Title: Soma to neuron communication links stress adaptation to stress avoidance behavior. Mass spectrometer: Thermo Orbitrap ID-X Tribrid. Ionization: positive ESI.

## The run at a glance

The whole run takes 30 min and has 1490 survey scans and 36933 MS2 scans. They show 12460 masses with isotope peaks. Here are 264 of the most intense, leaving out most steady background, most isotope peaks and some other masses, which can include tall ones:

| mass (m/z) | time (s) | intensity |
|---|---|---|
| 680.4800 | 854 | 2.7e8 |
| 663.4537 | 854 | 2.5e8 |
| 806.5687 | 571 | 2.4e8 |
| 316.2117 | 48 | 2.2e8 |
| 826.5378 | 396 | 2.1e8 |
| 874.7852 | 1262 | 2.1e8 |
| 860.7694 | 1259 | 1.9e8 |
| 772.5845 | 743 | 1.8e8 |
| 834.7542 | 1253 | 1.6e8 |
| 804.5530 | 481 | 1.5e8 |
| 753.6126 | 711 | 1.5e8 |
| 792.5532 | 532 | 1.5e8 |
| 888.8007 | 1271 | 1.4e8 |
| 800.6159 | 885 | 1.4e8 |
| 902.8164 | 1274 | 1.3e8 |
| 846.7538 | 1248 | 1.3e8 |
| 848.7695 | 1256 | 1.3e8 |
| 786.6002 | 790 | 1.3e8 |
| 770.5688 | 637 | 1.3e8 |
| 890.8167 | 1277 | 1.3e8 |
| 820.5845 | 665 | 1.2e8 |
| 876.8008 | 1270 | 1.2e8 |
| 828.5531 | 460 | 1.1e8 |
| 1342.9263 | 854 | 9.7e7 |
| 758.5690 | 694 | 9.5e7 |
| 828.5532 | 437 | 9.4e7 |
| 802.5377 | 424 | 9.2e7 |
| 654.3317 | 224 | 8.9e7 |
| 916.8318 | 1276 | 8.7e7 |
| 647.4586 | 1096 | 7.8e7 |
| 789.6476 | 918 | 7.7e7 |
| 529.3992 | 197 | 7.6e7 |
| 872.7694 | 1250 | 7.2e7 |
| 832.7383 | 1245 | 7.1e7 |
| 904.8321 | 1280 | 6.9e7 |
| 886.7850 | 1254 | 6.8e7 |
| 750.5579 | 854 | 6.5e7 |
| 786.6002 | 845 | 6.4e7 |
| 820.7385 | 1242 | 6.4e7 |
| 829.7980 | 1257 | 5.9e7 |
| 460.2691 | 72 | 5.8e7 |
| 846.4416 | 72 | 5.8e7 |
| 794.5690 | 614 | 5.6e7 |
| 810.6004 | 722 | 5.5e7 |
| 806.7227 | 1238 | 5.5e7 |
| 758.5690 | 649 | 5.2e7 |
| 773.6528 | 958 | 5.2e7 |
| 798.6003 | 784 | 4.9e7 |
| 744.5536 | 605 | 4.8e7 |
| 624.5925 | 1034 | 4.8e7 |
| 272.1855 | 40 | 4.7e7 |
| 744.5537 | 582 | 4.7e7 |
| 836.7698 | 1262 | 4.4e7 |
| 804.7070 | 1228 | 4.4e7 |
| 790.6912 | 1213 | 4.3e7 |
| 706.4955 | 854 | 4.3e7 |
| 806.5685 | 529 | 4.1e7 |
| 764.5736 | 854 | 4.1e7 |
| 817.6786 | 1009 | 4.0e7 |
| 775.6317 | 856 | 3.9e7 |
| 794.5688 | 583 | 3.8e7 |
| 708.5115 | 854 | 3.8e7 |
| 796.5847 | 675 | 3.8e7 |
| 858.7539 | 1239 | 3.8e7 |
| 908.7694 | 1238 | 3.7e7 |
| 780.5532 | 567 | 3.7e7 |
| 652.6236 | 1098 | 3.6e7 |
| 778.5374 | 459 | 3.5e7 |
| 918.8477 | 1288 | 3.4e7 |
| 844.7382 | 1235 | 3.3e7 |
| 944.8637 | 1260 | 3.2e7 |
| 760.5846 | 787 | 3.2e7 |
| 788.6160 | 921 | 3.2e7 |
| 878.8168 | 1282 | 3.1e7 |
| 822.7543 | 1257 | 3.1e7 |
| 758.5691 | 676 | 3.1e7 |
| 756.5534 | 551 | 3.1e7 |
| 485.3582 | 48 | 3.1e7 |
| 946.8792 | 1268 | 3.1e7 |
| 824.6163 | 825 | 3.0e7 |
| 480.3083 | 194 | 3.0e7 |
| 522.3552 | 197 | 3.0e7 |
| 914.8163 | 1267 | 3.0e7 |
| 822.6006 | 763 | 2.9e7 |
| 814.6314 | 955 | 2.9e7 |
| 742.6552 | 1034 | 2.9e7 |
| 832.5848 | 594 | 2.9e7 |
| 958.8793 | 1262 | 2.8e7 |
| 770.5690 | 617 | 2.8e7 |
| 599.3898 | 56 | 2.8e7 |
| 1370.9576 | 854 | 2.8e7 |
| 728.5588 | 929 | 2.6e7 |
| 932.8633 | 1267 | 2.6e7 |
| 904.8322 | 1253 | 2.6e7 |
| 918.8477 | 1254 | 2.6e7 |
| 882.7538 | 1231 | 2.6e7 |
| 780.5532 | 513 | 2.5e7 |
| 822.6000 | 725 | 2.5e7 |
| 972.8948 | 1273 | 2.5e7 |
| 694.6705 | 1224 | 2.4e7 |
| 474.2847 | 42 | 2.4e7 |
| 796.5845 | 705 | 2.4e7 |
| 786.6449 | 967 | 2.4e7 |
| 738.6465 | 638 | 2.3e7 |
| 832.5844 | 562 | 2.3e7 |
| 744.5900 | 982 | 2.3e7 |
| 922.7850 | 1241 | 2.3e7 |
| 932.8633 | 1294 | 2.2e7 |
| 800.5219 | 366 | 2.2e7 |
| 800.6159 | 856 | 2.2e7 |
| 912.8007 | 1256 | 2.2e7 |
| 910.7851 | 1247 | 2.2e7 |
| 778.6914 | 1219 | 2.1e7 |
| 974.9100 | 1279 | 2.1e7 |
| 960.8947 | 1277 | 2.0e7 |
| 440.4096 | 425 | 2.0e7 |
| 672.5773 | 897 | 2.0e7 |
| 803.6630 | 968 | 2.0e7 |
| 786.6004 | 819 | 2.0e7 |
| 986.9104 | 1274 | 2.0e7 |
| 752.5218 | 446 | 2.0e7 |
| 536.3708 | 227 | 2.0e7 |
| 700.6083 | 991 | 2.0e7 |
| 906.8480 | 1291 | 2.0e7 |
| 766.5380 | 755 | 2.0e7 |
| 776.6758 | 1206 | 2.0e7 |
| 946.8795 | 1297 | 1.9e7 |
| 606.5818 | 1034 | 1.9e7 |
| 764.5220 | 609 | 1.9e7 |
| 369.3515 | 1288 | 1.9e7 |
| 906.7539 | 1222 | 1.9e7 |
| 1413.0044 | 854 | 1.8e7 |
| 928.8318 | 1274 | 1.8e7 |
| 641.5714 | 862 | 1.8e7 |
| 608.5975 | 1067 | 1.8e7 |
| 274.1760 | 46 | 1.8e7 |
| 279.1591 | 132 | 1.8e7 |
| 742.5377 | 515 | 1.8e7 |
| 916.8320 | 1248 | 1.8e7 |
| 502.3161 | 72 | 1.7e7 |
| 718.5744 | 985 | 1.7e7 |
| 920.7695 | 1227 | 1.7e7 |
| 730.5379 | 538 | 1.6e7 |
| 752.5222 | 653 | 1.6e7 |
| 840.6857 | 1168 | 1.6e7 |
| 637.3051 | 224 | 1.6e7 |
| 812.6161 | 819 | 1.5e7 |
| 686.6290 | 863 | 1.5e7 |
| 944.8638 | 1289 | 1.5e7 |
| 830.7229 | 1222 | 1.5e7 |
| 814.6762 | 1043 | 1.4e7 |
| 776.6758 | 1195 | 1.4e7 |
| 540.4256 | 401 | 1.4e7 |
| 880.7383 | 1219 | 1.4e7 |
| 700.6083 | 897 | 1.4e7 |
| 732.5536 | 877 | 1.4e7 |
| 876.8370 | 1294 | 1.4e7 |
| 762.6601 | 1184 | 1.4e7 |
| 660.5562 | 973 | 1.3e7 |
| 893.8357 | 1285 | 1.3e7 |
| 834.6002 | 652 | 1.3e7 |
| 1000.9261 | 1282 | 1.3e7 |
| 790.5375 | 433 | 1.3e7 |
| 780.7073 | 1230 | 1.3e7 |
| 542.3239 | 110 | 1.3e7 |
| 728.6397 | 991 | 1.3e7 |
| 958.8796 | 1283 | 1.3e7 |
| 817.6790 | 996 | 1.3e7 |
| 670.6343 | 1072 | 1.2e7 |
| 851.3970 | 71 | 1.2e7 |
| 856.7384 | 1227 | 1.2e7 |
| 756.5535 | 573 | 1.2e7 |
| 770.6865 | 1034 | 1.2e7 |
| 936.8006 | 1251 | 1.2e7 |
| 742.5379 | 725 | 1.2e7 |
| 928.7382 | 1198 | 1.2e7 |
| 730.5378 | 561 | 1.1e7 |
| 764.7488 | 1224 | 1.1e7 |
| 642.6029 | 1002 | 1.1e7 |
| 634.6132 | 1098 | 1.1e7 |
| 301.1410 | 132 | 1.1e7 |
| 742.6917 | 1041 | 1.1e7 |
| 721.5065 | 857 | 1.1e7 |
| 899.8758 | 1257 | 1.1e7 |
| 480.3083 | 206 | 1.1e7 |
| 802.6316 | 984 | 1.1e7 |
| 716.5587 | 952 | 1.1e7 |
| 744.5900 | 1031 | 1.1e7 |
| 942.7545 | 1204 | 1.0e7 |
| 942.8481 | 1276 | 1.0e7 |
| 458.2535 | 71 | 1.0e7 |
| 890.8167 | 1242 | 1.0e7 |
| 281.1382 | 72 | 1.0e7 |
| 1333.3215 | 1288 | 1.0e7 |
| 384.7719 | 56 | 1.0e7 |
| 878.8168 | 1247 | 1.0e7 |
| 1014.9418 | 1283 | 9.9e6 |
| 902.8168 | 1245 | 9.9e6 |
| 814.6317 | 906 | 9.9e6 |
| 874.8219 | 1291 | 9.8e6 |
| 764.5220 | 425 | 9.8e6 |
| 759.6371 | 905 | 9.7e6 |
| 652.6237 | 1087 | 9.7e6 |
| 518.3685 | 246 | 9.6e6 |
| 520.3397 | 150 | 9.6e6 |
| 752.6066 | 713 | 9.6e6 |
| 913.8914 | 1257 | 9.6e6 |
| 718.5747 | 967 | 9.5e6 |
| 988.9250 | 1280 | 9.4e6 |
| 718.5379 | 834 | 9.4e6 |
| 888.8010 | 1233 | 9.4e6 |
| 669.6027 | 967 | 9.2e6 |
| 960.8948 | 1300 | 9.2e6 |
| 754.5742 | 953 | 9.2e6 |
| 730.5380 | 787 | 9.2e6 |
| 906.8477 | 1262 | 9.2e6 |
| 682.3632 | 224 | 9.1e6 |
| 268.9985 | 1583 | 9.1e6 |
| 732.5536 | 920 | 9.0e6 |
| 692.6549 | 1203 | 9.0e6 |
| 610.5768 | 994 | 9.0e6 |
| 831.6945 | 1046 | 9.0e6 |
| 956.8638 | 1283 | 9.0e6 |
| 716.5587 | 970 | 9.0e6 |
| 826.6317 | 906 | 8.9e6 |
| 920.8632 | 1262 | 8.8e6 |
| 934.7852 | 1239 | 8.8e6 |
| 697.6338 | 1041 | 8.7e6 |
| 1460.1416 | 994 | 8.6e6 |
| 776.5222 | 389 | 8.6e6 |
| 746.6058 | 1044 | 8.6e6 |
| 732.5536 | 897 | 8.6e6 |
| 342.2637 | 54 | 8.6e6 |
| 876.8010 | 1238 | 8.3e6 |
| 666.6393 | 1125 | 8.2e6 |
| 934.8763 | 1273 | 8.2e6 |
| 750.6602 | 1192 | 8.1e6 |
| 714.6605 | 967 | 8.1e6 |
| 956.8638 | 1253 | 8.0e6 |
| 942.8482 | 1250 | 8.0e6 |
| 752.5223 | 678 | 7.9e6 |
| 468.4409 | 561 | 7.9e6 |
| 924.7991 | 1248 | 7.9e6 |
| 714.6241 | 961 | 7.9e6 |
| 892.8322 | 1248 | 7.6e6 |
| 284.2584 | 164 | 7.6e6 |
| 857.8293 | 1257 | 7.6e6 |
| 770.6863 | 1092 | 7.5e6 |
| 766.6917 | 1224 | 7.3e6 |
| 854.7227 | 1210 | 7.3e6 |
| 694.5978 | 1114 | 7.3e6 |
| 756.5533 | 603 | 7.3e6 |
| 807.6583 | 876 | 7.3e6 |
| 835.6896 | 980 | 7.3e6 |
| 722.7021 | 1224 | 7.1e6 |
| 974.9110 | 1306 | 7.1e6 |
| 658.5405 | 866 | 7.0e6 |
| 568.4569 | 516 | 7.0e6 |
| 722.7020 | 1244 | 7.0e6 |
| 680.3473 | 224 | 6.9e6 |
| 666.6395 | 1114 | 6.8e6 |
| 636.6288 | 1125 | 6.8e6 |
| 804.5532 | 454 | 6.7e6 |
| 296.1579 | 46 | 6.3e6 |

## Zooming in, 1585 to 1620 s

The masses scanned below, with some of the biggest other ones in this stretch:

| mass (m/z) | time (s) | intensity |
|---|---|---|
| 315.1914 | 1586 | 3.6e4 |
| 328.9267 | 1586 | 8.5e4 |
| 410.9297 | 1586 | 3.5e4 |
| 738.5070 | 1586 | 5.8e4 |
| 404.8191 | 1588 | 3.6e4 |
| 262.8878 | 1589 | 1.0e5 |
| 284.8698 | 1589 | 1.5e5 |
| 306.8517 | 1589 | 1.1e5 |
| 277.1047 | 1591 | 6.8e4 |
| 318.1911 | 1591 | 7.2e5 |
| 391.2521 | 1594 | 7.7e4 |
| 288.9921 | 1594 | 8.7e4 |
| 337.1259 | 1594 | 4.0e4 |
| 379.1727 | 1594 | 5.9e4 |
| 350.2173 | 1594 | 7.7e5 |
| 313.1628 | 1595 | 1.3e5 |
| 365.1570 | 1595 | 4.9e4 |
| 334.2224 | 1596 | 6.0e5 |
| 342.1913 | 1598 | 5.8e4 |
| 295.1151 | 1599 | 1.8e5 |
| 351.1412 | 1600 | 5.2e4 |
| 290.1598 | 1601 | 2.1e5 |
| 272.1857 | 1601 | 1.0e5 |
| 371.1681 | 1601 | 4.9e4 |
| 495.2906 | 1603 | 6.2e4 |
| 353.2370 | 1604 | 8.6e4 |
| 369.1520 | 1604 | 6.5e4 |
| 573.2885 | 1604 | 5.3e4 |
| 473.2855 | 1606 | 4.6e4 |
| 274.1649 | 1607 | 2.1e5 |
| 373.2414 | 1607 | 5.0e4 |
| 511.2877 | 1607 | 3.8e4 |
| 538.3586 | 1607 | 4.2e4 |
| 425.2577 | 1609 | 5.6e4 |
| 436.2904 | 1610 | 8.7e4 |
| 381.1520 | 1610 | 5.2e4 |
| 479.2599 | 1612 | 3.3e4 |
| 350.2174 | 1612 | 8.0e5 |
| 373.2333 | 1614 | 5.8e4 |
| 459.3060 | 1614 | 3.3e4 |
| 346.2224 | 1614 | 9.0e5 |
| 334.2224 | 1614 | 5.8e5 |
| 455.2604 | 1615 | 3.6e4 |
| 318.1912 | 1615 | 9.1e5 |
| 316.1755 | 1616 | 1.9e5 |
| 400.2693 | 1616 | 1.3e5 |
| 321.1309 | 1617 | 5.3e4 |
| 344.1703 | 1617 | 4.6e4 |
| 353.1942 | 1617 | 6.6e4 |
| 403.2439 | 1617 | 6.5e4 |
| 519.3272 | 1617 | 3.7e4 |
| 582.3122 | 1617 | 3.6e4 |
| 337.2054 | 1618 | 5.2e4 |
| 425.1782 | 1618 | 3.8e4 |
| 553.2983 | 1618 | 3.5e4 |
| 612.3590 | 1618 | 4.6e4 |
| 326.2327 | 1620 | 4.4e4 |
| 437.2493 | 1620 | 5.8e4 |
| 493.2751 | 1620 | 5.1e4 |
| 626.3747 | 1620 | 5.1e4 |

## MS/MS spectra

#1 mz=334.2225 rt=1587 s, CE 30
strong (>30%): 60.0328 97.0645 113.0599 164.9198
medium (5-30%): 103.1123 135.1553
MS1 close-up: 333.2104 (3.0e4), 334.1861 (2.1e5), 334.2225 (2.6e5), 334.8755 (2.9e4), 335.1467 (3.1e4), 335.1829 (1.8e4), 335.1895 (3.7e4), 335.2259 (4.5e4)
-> The ion is C16H32NO6+. A better scan would help confirm this. Much of the strong signal is not assigned to this ion.

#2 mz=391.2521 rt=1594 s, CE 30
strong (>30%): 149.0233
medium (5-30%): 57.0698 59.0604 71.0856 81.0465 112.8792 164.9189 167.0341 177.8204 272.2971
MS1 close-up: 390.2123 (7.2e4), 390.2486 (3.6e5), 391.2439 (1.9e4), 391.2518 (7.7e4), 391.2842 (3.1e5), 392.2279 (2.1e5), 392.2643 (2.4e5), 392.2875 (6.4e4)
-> Best ion formula, uncertain: C19H36NO7+. What was isolated is the M+1 isotope of that ion. The spectrum may be mixed.

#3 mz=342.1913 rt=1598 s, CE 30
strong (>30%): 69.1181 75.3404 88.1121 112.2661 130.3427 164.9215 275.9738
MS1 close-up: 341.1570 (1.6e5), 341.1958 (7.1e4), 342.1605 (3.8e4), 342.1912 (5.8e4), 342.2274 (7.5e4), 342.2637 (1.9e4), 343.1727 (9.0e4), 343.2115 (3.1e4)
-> Best ion formula, uncertain: C17H28NO6+. This ion alone may not settle the call. Much of the strong signal is not assigned to this ion. The spectrum may be mixed.

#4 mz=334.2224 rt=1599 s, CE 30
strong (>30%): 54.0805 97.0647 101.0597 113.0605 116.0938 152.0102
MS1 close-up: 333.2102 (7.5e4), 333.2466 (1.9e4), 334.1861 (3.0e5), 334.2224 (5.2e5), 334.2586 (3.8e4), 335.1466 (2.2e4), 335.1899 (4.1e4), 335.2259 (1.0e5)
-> The ion is C16H32NO6+.
Peak formulas, by exact mass:
- m/z 113.0605 C6H9O2+
- m/z 101.0597 C5H9O2+
- m/z 97.0647 C6H9O+

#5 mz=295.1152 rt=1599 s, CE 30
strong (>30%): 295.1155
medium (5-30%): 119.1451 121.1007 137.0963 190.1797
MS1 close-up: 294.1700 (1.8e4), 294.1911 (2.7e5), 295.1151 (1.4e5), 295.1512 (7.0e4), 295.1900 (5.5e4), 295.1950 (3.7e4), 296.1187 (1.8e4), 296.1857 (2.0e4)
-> The ion is C13H20NaO6+. This ion alone may not settle the call.
Peak formulas, by exact mass:
- m/z 295.1155 precursor
- m/z 137.0963 C9H13O+ (C4H7NaO5 lost)
- m/z 121.1007 C9H13+ (C4H7NaO6 lost)

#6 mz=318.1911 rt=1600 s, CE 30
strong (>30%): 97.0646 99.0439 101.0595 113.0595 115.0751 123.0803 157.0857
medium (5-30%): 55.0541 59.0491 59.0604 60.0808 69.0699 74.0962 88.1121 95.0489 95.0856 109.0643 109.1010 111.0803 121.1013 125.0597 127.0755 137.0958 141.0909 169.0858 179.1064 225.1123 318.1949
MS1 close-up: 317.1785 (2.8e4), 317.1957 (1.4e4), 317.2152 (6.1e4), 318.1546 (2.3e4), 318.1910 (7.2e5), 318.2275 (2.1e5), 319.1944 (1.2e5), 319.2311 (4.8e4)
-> The ion is C15H28NO6+.
Peak formulas, by exact mass:
- m/z 225.1123 C12H17O4+
- m/z 169.0858 C9H13O3+ (C6H15NO3 lost)
- m/z 157.0857 C8H13O3+ (C7H15NO3 lost)
- m/z 141.0909 C8H13O2+ (C7H15NO4 lost)
- m/z 137.0958 C9H13O+ (C6H15NO5 lost)
- m/z 127.0755 C7H11O2+ (C8H17NO4 lost)
- m/z 125.0597 C7H9O2+ (C8H19NO4 lost)
- m/z 123.0803 C8H11O+ (C7H17NO5 lost)
- m/z 121.1013 C9H13+ (C6H15NO6 lost)
- m/z 115.0751 C6H11O2+
- m/z 113.0595 C6H9O2+
- m/z 111.0803 C7H11O+
- m/z 109.1010 C8H13+
- m/z 109.0643 C7H9O+
- m/z 101.0595 C5H9O2+
- m/z 99.0439 C5H7O2+
- m/z 97.0646 C6H9O+
- m/z 95.0856 C7H11+
- m/z 95.0489 C6H7O+
- m/z 69.0699 C5H9+
- m/z 59.0491 C3H7O+
- m/z 55.0541 C4H7+

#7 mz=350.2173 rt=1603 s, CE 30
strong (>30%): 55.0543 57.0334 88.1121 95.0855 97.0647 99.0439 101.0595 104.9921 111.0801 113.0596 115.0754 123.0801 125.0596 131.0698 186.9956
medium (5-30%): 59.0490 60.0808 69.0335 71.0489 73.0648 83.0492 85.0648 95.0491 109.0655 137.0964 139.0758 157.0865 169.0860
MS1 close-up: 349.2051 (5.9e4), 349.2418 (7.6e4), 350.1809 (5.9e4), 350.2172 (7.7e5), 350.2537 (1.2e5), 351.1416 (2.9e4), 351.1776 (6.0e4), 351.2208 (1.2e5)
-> The ion is C16H32NO7+.
Peak formulas, by exact mass:
- m/z 169.0860 C9H13O3+
- m/z 157.0865 C8H13O3+ (C8H19NO4 lost)
- m/z 139.0758 C8H11O2+
- m/z 137.0964 C9H13O+
- m/z 131.0698 C6H11O3+
- m/z 125.0596 C7H9O2+
- m/z 123.0801 C8H11O+
- m/z 115.0754 C6H11O2+
- m/z 113.0596 C6H9O2+
- m/z 111.0801 C7H11O+
- m/z 109.0655 C7H9O+
- m/z 101.0595 C5H9O2+
- m/z 99.0439 C5H7O2+
- m/z 97.0647 C6H9O+
- m/z 95.0855 C7H11+
- m/z 95.0491 C6H7O+
- m/z 85.0648 C5H9O+
- m/z 83.0492 C5H7O+
- m/z 73.0648 C4H9O+
- m/z 71.0489 C4H7O+
- m/z 69.0335 C4H5O+
- m/z 59.0490 C3H7O+
- m/z 57.0334 C3H5O+
- m/z 55.0543 C4H7+

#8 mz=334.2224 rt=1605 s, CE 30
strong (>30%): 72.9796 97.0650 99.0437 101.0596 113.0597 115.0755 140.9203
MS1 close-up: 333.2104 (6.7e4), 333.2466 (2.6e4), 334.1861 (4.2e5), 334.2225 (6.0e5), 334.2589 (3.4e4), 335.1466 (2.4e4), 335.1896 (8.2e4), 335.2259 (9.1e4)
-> Best ion formula, uncertain: C16H32NO6+.
Peak formulas, by exact mass:
- m/z 115.0755 C6H11O2+
- m/z 113.0597 C6H9O2+
- m/z 101.0596 C5H9O2+
- m/z 99.0437 C5H7O2+
- m/z 97.0650 C6H9O+

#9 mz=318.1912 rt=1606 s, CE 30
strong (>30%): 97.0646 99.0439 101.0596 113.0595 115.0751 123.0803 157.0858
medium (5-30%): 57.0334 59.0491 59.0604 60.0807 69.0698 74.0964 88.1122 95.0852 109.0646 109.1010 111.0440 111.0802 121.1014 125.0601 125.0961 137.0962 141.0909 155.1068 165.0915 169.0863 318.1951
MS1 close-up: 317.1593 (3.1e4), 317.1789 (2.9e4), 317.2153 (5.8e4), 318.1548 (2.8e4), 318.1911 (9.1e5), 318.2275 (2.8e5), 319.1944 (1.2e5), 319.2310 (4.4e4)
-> The ion is C15H28NO6+.
Peak formulas, by exact mass:
- m/z 169.0863 C9H13O3+ (C6H15NO3 lost)
- m/z 165.0915 C10H13O2+
- m/z 157.0858 C8H13O3+ (C7H15NO3 lost)
- m/z 155.1068 C9H15O2+ (C6H13NO4 lost)
- m/z 141.0909 C8H13O2+ (C7H15NO4 lost)
- m/z 137.0962 C9H13O+ (C6H15NO5 lost)
- m/z 125.0961 C8H13O+ (C7H15NO5 lost)
- m/z 125.0601 C7H9O2+ (C8H19NO4 lost)
- m/z 123.0803 C8H11O+ (C7H17NO5 lost)
- m/z 121.1014 C9H13+ (C6H15NO6 lost)
- m/z 115.0751 C6H11O2+
- m/z 113.0595 C6H9O2+
- m/z 111.0802 C7H11O+
- m/z 111.0440 C6H7O2+
- m/z 109.1010 C8H13+
- m/z 109.0646 C7H9O+
- m/z 101.0596 C5H9O2+
- m/z 99.0439 C5H7O2+
- m/z 97.0646 C6H9O+
- m/z 95.0852 C7H11+
- m/z 69.0698 C5H9+
- m/z 59.0491 C3H7O+
- m/z 57.0334 C3H5O+

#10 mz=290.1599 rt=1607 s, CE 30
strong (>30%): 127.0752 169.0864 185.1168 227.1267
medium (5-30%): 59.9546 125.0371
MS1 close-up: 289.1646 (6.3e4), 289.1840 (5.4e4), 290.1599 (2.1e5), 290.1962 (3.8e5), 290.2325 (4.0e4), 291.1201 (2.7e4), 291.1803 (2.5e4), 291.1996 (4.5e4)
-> Ion C13H24NO6+, likely [M+NH4]+ of C13H20O6; structure open.
Peak formulas, by exact mass:
- m/z 227.1267 C12H19O4+ (CH5NO2 lost)
- m/z 185.1168 C10H17O3+ (C3H7NO3 lost)
- m/z 169.0864 C9H13O3+ (C4H11NO3 lost)
- m/z 127.0752 C7H11O2+ (C6H13NO4 lost)

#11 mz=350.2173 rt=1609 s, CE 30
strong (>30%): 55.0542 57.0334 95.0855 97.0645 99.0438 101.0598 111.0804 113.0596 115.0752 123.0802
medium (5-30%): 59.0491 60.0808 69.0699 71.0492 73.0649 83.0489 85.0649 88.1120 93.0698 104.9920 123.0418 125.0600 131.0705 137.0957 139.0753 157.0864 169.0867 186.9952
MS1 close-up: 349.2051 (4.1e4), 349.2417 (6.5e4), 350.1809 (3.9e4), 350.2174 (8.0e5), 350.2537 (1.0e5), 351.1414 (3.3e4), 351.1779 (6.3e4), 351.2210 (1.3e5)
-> The ion is C16H32NO7+.
Peak formulas, by exact mass:
- m/z 157.0864 C8H13O3+ (C8H19NO4 lost)
- m/z 139.0753 C8H11O2+
- m/z 137.0957 C9H13O+
- m/z 131.0705 C6H11O3+
- m/z 125.0600 C7H9O2+
- m/z 123.0802 C8H11O+
- m/z 115.0752 C6H11O2+
- m/z 113.0596 C6H9O2+
- m/z 111.0804 C7H11O+
- m/z 101.0598 C5H9O2+
- m/z 99.0438 C5H7O2+
- m/z 97.0645 C6H9O+
- m/z 95.0855 C7H11+
- m/z 93.0698 C7H9+
- m/z 85.0649 C5H9O+
- m/z 83.0489 C5H7O+
- m/z 73.0649 C4H9O+
- m/z 71.0492 C4H7O+
- m/z 69.0699 C5H9+
- m/z 59.0491 C3H7O+
- m/z 57.0334 C3H5O+
- m/z 55.0542 C4H7+

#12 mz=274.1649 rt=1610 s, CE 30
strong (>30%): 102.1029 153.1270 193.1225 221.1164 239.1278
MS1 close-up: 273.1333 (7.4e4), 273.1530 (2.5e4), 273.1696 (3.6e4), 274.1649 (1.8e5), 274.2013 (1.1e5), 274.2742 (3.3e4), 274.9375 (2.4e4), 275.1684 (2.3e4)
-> The ion is C13H24NO5+.
Peak formulas, by exact mass:
- m/z 239.1278 C13H19O4+ (H2O + NH3 lost)
- m/z 221.1164 C13H17O3+ (2 H2O + NH3 lost)
- m/z 193.1225 C12H17O2+
- m/z 153.1270 C10H17O+ (C3H7NO4 lost)

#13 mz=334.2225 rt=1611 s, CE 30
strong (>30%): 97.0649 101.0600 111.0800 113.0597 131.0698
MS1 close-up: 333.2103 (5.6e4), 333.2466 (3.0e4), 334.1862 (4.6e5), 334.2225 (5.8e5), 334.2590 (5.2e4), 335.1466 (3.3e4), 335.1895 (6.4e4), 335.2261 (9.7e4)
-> The ion is C16H32NO6+.
Peak formulas, by exact mass:
- m/z 131.0698 C6H11O3+
- m/z 113.0597 C6H9O2+
- m/z 111.0800 C7H11O+
- m/z 101.0600 C5H9O2+
- m/z 97.0649 C6H9O+

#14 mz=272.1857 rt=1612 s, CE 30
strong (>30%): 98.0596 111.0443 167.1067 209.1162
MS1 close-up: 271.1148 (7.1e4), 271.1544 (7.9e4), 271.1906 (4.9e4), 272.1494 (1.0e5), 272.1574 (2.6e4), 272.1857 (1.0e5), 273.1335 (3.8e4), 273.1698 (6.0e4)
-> The ion is C14H26NO4+.
Peak formulas, by exact mass:
- m/z 209.1162 C12H17O3+
- m/z 167.1067 C10H15O2+ (C4H11NO2 lost)
- m/z 111.0443 C6H7O2+ (C8H19NO2 lost)

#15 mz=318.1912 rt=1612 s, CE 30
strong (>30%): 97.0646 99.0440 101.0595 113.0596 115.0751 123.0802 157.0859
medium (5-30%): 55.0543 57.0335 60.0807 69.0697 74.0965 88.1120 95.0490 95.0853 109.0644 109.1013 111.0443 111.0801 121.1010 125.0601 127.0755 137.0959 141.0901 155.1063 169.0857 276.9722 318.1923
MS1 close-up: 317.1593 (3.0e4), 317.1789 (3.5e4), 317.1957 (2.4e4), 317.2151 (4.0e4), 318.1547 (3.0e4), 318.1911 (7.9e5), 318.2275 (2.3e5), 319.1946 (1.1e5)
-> Ion C15H28NO6+, likely [M+NH4]+ of C15H24O6; structure open.
Peak formulas, by exact mass:
- m/z 318.1923 precursor
- m/z 169.0857 C9H13O3+ (C6H15NO3 lost)
- m/z 157.0859 C8H13O3+ (C7H15NO3 lost)
- m/z 155.1063 C9H15O2+ (C6H13NO4 lost)
- m/z 141.0901 C8H13O2+ (C7H15NO4 lost)
- m/z 137.0959 C9H13O+ (C6H15NO5 lost)
- m/z 127.0755 C7H11O2+ (C8H17NO4 lost)
- m/z 125.0601 C7H9O2+ (C8H19NO4 lost)
- m/z 123.0802 C8H11O+ (C7H17NO5 lost)
- m/z 121.1010 C9H13+ (C6H15NO6 lost)
- m/z 115.0751 C6H11O2+
- m/z 113.0596 C6H9O2+
- m/z 111.0801 C7H11O+
- m/z 111.0443 C6H7O2+
- m/z 109.1013 C8H13+
- m/z 109.0644 C7H9O+
- m/z 101.0595 C5H9O2+
- m/z 99.0440 C5H7O2+
- m/z 97.0646 C6H9O+
- m/z 95.0853 C7H11+
- m/z 95.0490 C6H7O+
- m/z 69.0697 C5H9+
- m/z 57.0335 C3H5O+
- m/z 55.0543 C4H7+

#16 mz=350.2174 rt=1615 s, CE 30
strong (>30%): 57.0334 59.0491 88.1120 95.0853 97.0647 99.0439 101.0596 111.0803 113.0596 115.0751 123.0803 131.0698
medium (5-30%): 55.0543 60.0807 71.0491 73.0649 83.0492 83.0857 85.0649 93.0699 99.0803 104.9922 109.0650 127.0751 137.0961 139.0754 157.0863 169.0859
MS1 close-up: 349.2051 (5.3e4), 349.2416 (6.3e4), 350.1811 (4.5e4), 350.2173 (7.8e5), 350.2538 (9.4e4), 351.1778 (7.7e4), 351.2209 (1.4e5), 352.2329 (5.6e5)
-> The ion is C16H32NO7+.
Peak formulas, by exact mass:
- m/z 169.0859 C9H13O3+
- m/z 157.0863 C8H13O3+ (C8H19NO4 lost)
- m/z 139.0754 C8H11O2+
- m/z 137.0961 C9H13O+
- m/z 131.0698 C6H11O3+
- m/z 127.0751 C7H11O2+
- m/z 123.0803 C8H11O+
- m/z 115.0751 C6H11O2+
- m/z 113.0596 C6H9O2+
- m/z 111.0803 C7H11O+
- m/z 109.0650 C7H9O+
- m/z 101.0596 C5H9O2+
- m/z 99.0803 C6H11O+
- m/z 99.0439 C5H7O2+
- m/z 97.0647 C6H9O+
- m/z 95.0853 C7H11+
- m/z 93.0699 C7H9+
- m/z 85.0649 C5H9O+
- m/z 83.0857 C6H11+
- m/z 83.0492 C5H7O+
- m/z 73.0649 C4H9O+
- m/z 71.0491 C4H7O+
- m/z 59.0491 C3H7O+
- m/z 57.0334 C3H5O+
- m/z 55.0543 C4H7+

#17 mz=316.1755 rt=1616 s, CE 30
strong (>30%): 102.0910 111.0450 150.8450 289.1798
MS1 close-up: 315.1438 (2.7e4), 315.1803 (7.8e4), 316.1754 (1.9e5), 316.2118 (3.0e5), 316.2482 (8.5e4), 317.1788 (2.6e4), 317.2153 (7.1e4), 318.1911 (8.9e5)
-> The ion is C15H26NO6+. A better scan would help confirm this. The spectrum may be mixed.

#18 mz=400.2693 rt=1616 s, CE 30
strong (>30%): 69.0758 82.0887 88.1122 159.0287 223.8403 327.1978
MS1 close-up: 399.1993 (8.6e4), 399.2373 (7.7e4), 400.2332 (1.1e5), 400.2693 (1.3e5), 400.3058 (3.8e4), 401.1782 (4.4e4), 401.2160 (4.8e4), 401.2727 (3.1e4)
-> Best ion formula, uncertain: C21H38NO6+. A better scan would help confirm this. Much of the strong signal is not assigned to this ion. The spectrum may be mixed.

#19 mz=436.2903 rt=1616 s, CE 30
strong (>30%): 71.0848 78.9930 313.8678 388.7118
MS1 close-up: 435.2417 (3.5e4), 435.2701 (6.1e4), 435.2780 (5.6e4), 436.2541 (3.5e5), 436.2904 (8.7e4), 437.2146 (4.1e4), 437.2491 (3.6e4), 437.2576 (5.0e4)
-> Best ion formula, uncertain: C21H42NO8+. This ion alone may not settle the call. Much of the strong signal is not assigned to this ion. The spectrum may be mixed.

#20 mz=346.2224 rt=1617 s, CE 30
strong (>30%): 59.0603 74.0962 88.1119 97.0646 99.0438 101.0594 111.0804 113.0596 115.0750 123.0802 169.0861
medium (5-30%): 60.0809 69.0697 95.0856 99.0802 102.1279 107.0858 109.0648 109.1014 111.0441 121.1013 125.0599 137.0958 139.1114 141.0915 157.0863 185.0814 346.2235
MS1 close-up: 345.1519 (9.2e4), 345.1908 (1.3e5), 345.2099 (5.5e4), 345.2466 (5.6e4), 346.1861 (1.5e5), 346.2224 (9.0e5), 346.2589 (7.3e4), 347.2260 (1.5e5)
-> The ion is C17H32NO6+. A better scan would help confirm this.
Peak formulas, by exact mass:
- m/z 346.2235 precursor
- m/z 185.0814 C9H13O4+ (C8H19NO2 lost)
- m/z 169.0861 C9H13O3+ (C8H19NO3 lost)
- m/z 157.0863 C8H13O3+ (C9H19NO3 lost)
- m/z 141.0915 C8H13O2+
- m/z 139.1114 C9H15O+
- m/z 137.0958 C9H13O+
- m/z 125.0599 C7H9O2+
- m/z 123.0802 C8H11O+
- m/z 121.1013 C9H13+
- m/z 115.0750 C6H11O2+
- m/z 113.0596 C6H9O2+
- m/z 111.0804 C7H11O+
- m/z 111.0441 C6H7O2+
- m/z 109.1014 C8H13+
- m/z 109.0648 C7H9O+
- m/z 107.0858 C8H11+
- m/z 102.1279 C6H16N+
- m/z 101.0594 C5H9O2+
- m/z 99.0802 C6H11O+
- m/z 99.0438 C5H7O2+
- m/z 97.0646 C6H9O+
- m/z 95.0856 C7H11+
- m/z 88.1119 C5H14N+
- m/z 74.0962 C4H12N+
- m/z 69.0697 C5H9+
- m/z 60.0809 C3H10N+

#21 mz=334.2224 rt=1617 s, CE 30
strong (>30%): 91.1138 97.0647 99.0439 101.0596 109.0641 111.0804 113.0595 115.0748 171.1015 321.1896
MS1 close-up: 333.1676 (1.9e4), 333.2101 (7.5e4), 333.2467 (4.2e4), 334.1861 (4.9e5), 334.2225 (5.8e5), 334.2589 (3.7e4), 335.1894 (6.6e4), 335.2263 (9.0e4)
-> Best ion formula, uncertain: C16H32NO6+. The spectrum may be mixed.
Peak formulas, by exact mass:
- m/z 171.1015 C9H15O3+ (C7H17NO3 lost)
- m/z 115.0748 C6H11O2+
- m/z 113.0595 C6H9O2+
- m/z 111.0804 C7H11O+
- m/z 109.0641 C7H9O+
- m/z 101.0596 C5H9O2+
- m/z 99.0439 C5H7O2+
- m/z 97.0647 C6H9O+

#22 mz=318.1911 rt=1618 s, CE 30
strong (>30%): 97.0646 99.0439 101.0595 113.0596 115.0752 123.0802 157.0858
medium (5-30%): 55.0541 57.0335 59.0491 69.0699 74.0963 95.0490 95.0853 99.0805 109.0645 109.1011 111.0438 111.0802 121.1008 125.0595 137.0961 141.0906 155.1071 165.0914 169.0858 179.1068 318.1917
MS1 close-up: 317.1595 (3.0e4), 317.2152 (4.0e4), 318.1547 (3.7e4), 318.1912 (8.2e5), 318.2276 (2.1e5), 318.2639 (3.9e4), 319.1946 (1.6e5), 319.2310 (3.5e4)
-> The ion is C15H28NO6+.
Peak formulas, by exact mass:
- m/z 318.1917 precursor
- m/z 169.0858 C9H13O3+ (C6H15NO3 lost)
- m/z 165.0914 C10H13O2+
- m/z 157.0858 C8H13O3+ (C7H15NO3 lost)
- m/z 155.1071 C9H15O2+ (C6H13NO4 lost)
- m/z 141.0906 C8H13O2+ (C7H15NO4 lost)
- m/z 137.0961 C9H13O+ (C6H15NO5 lost)
- m/z 125.0595 C7H9O2+ (C8H19NO4 lost)
- m/z 123.0802 C8H11O+ (C7H17NO5 lost)
- m/z 121.1008 C9H13+ (C6H15NO6 lost)
- m/z 115.0752 C6H11O2+
- m/z 113.0596 C6H9O2+
- m/z 111.0802 C7H11O+
- m/z 111.0438 C6H7O2+
- m/z 109.1011 C8H13+
- m/z 109.0645 C7H9O+
- m/z 101.0595 C5H9O2+
- m/z 99.0805 C6H11O+
- m/z 99.0439 C5H7O2+
- m/z 97.0646 C6H9O+
- m/z 95.0853 C7H11+
- m/z 95.0490 C6H7O+
- m/z 69.0699 C5H9+
- m/z 59.0491 C3H7O+
- m/z 57.0335 C3H5O+
- m/z 55.0541 C4H7+

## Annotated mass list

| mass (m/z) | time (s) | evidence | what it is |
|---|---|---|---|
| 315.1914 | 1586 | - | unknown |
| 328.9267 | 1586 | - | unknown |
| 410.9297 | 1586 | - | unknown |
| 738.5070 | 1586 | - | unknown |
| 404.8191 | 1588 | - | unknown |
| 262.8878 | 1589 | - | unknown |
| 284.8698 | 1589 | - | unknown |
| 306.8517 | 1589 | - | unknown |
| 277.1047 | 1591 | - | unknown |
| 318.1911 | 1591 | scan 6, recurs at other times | C15H28NO6+ (perhaps background, or a peak's tail) |
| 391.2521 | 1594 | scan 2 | perhaps an isotope peak of C19H36NO7+ |
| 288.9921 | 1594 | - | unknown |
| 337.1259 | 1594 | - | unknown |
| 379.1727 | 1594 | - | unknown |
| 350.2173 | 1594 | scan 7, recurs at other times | C16H32NO7+ (perhaps background, or a peak's tail) |
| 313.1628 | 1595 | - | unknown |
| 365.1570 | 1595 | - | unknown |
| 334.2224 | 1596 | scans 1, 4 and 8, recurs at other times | probably C16H32NO6+ (the spectrum may be mixed) (perhaps background, or a peak's tail) |
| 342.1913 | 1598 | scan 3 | tentatively C17H28NO6+ (the spectrum may be mixed) |
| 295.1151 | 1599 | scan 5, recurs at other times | probably C13H20NaO6+ (perhaps background, or a peak's tail) |
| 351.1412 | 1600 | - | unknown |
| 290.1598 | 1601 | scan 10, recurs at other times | probably C13H20O6 [M+NH4]+ (perhaps background, or a peak's tail) |
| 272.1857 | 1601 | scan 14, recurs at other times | C14H26NO4+ (perhaps background, or a peak's tail) |
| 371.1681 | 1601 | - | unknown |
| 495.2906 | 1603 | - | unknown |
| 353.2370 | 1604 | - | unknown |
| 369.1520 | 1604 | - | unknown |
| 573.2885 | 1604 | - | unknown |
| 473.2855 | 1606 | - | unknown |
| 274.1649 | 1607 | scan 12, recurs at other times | C13H24NO5+ (perhaps background, or a peak's tail) |
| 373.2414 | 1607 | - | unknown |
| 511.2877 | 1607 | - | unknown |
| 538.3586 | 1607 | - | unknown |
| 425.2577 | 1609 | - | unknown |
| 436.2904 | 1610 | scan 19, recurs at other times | tentatively C21H42NO8+ (the spectrum may be mixed) (perhaps background, or a peak's tail) |
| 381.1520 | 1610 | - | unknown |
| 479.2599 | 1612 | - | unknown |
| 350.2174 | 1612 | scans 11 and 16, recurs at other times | C16H32NO7+ (perhaps background, or a peak's tail) |
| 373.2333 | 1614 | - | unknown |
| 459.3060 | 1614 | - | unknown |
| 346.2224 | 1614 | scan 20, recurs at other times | probably C17H32NO6+ (perhaps background, or a peak's tail) |
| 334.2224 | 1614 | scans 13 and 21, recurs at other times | C16H32NO6+ (perhaps background, or a peak's tail) |
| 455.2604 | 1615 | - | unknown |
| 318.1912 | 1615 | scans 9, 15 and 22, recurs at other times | probably C15H24O6 [M+NH4]+ (perhaps background, or a peak's tail) |
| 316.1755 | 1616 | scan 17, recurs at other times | probably C15H26NO6+ (the spectrum may be mixed) (perhaps background, or a peak's tail) |
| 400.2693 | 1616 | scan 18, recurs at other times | tentatively C21H38NO6+ (the spectrum may be mixed) (perhaps background, or a peak's tail) |
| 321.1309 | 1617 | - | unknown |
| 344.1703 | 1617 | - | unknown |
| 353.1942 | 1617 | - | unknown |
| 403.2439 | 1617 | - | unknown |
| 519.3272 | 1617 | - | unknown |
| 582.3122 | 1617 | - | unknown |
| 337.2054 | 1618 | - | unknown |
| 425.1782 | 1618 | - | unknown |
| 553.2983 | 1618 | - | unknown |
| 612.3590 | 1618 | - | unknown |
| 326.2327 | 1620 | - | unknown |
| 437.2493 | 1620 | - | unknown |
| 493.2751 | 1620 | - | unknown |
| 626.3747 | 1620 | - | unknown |